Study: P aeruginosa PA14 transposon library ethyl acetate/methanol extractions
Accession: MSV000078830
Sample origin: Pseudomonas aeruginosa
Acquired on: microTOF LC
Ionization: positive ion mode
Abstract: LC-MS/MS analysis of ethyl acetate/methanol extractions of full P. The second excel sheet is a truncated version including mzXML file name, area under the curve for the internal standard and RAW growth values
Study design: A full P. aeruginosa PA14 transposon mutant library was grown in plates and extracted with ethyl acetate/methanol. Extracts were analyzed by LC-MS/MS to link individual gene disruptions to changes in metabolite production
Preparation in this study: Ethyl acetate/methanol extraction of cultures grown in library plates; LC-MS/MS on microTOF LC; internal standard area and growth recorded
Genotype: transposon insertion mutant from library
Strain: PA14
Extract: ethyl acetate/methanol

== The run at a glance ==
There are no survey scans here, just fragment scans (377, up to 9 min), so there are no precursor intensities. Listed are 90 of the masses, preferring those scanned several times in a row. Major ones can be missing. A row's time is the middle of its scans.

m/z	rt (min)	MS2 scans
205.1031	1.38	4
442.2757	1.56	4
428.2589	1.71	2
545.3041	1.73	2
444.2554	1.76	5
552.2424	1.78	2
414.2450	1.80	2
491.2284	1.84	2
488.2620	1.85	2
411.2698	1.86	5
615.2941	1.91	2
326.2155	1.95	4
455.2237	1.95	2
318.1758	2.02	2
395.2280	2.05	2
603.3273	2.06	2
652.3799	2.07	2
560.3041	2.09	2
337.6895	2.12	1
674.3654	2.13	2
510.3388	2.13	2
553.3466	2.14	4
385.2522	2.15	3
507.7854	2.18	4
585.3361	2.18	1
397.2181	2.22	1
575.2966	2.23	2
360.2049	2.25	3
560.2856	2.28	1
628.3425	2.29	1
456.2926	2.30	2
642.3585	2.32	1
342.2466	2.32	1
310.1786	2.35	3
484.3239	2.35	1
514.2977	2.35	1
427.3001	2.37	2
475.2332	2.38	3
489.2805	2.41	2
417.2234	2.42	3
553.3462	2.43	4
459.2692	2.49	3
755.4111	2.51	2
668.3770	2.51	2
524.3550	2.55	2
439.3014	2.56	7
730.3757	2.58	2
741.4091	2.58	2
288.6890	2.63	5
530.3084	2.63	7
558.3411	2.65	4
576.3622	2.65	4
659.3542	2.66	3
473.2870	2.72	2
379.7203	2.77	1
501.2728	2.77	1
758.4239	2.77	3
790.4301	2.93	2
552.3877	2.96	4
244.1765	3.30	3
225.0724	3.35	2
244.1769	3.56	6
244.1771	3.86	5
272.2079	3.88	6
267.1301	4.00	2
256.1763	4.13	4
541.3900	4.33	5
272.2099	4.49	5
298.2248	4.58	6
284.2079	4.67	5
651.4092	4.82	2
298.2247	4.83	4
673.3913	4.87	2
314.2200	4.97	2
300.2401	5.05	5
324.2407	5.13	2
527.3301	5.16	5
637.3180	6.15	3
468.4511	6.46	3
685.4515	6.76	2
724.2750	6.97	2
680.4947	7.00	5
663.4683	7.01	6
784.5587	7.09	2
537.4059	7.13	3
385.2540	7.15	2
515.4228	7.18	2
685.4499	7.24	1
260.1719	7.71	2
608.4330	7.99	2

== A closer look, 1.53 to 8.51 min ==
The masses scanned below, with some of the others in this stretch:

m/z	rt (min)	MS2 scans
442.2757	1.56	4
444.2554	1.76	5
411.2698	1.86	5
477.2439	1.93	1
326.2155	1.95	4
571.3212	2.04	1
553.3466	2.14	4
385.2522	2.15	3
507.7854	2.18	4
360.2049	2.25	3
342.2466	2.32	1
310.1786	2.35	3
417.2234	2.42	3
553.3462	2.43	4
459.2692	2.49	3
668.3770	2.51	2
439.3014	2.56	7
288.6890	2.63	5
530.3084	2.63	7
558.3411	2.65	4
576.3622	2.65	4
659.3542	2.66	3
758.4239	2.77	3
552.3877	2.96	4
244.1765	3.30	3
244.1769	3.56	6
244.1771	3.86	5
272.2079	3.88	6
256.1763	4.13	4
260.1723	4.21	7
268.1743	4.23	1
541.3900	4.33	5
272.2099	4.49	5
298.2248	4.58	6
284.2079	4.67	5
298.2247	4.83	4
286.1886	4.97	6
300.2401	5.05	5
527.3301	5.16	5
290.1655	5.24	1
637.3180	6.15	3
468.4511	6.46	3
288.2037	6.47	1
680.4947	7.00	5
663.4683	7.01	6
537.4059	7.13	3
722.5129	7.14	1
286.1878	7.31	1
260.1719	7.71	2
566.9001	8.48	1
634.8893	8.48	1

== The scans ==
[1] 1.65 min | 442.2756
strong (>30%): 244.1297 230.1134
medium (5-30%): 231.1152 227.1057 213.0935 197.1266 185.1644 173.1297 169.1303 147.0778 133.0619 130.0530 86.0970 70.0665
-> Tentative composition C25H36N3O4+. This spectrum alone may not be enough to confirm it.
Fragment ions: 244.1297 C10H18N3O4+; 230.1134 C9H16N3O4+; 227.1057 C15H15O2+; 213.0935 C14H13O2+; 197.1266 C10H17N2O2+; 185.1644 C10H21N2O+; 173.1297 C8H17N2O2+; 147.0778 C5H11N2O3+; 133.0619 C4H9N2O3+; 86.0970 C5H12N+; 70.0665 C4H8N+

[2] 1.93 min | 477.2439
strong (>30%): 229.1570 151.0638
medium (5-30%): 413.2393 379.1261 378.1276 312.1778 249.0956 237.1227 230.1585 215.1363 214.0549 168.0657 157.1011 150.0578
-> Ion C20H37N4O7S+, likely [M+H]+ of C20H36N4O7S; structure open. This scan alone may not settle the call.
Fragment ions: 379.1261 C13H23N4O7S+ (C7H14 lost); 237.1227 C12H17N2O3+; 214.0549 C9H12NO3S+; 168.0657 C8H10NO3+; 157.1011 C12H13+; 150.0578 C5H12NO2S+

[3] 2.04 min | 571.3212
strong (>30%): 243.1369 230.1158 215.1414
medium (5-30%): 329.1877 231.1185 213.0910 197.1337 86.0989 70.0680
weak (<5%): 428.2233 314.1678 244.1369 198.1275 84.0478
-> Tentative composition C24H43N8O8+. This spectrum alone may not be enough to confirm it.
Fragment ions: 213.0910 C14H13O2+

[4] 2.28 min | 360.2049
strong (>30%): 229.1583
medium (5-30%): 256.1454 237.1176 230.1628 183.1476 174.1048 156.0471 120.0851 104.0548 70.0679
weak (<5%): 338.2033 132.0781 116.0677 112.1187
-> Tentative composition C17H30NO7+. This spectrum alone may not be enough to confirm it.
Fragment ions: 229.1583 C16H21O+

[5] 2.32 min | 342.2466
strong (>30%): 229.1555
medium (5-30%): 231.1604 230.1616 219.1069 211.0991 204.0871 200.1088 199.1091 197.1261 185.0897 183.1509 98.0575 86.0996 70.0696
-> Tentative composition C22H32NO2+. This scan alone may not settle the call. Some main peaks are unassigned, so the spectrum may be mixed.

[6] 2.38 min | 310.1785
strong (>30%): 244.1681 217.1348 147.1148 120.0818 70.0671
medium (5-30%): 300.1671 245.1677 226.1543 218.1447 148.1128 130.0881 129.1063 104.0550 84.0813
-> Tentative composition C15H24N3O4+. This spectrum alone may not be enough to confirm it.
Fragment ions: 244.1681 C11H22N3O3+ (C4H2O lost); 226.1543 C11H20N3O2+ (C4H4O2 lost); 217.1348 C13H17N2O+ (C2H7NO3 lost); 148.1128 C10H14N+; 130.0881 C6H12NO2+; 120.0818 C8H10N+; 84.0813 C5H10N+
Ranked candidates for C15H23N3O4 [M+H]+: 41% Pro-Pro-Pro, O=C(O)C1CCCN1C(=O)C1CCCN1C(=O)C1CCCN1; 59% none of these

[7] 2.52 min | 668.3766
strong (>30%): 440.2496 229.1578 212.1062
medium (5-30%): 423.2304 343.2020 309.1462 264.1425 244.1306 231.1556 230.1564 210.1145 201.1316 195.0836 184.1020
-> Tentative composition C29H50N9O9+. This scan alone may not settle the call.
Fragment ions: 231.1556 C8H19N6O2+; 230.1564 C15H20NO+; 229.1578 C16H21O+; 212.1062 C14H14NO+

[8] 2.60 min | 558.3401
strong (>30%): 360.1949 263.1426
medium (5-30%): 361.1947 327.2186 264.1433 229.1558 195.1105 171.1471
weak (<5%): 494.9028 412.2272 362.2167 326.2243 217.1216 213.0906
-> Tentative composition C28H44N7O5+. Another ion of the same compound would help confirm this.
Fragment ions: 361.1947 C17H25N6O3+; 263.1426 C19H19O+; 229.1558 C11H21N2O3+

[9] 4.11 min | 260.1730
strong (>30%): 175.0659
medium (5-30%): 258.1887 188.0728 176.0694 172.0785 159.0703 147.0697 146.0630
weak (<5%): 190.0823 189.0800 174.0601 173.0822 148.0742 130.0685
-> Probably not a sample metabolite as such: calcium adduct ion, CaC15H26N+. This scan alone may not settle the call.

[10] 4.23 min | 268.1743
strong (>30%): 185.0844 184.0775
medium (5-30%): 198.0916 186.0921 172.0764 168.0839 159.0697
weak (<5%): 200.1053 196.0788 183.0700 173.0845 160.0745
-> Ion C18H22NO+, likely [M+H]+ of C18H21NO; structure open.
Fragment ions: 198.0916 C13H12NO+ (C5H10 lost); 186.0921 C12H12NO+ (C6H10 lost); 184.0775 C12H10NO+ (C6H12 lost); 172.0764 C11H10NO+ (C7H12 lost)
Ranked candidates for C18H21NO [M+H]+: 12% 2-nona-3,6-dienyl-1H-quinolin-4-one, CCC=CCC=CCCc1cc(=O)c2ccccc2[nH]1; 10% CCCCC=C1CC1c1[nH]c2ccccc2c(=O)c1C; 7% CCCC(C)=C1CC1c1[nH]c2ccccc2c(=O)c1C; 3% CCCC=CC=CCCc1cc(=O)c2ccccc2[nH]1 (in silico); 68% none of these

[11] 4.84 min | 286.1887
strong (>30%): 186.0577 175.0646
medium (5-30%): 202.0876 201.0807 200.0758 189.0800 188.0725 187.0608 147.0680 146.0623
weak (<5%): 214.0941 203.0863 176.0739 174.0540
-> Probably not a sample metabolite as such: calcium adduct ion, CaC15H29NNa+.

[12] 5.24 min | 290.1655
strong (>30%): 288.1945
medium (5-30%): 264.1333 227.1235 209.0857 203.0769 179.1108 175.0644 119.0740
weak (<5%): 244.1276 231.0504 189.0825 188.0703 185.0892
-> Tentative composition C14H20N5O2+. Some main peaks are unassigned, so the spectrum may be mixed.

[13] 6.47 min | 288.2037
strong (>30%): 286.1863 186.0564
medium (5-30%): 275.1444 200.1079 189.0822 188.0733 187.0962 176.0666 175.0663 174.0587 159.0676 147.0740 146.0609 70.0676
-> Probably not a sample metabolite as such: calcium adduct ion, CaC17H30N+.

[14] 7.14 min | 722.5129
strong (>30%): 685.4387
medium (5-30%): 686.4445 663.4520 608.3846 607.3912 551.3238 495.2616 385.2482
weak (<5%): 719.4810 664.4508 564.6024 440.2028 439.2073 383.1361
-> Tentative composition C39H74NNaO7P+. Another ion of the same compound would help confirm this. Some main peaks are unassigned, so the spectrum may be mixed.

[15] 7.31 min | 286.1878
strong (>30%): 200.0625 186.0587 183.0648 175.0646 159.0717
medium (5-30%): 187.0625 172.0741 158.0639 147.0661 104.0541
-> Probably not a sample metabolite as such: calcium adduct ion, CaC17H28N+. This scan alone may not settle the call.

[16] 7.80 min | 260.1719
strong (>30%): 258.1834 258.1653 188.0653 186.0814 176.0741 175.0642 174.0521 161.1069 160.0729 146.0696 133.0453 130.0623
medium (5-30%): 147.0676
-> Probably not a sample metabolite as such: calcium adduct ion, CaC15H26N+. This scan alone may not settle the call.

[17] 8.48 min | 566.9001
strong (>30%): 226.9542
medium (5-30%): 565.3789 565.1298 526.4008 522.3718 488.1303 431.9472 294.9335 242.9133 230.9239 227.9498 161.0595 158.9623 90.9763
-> Reads as inorganic or metal-containing ion.

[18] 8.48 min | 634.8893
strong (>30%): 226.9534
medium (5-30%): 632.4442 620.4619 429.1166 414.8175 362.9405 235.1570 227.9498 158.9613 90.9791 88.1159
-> Reads as inorganic or metal-containing ion.

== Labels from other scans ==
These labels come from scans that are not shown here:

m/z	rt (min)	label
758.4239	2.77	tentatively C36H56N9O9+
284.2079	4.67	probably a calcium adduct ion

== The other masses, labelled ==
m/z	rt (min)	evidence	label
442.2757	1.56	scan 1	tentatively C25H36N3O4+
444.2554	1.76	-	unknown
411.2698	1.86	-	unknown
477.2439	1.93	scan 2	probably C20H36N4O7S [M+H]+
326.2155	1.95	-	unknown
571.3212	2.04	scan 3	tentatively C24H43N8O8+
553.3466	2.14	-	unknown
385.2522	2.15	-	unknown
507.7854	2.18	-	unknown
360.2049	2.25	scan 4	tentatively C17H30NO7+
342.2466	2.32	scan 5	tentatively C22H32NO2+ (the spectrum may be mixed)
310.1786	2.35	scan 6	tentatively C15H24N3O4+
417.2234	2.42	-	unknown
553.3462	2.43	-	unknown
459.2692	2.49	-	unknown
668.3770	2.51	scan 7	tentatively C29H50N9O9+
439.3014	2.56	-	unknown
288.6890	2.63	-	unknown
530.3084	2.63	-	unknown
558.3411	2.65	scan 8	tentatively C28H44N7O5+
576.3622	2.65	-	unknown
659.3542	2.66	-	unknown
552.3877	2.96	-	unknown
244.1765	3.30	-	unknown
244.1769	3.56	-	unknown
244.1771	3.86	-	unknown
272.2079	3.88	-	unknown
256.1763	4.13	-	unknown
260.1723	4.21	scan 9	probably a calcium adduct ion
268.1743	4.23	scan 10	probably C18H21NO [M+H]+
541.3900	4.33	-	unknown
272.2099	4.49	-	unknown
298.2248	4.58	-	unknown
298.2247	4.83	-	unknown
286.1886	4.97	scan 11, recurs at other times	probably a calcium adduct ion (perhaps background, or a peak's tail)
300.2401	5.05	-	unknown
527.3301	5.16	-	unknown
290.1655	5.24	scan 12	tentatively C14H20N5O2+ (the spectrum may be mixed)
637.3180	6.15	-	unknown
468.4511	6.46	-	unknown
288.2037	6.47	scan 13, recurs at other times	probably a calcium adduct ion (perhaps background, or a peak's tail)
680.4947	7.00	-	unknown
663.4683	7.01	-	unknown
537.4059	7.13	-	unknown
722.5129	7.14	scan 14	tentatively C39H74NNaO7P+ (the spectrum may be mixed)
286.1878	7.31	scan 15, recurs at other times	probably a calcium adduct ion (perhaps background, or a peak's tail)
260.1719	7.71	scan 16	probably a calcium adduct ion
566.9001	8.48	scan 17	probably an inorganic or metal-containing ion
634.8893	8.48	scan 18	probably an inorganic or metal-containing ion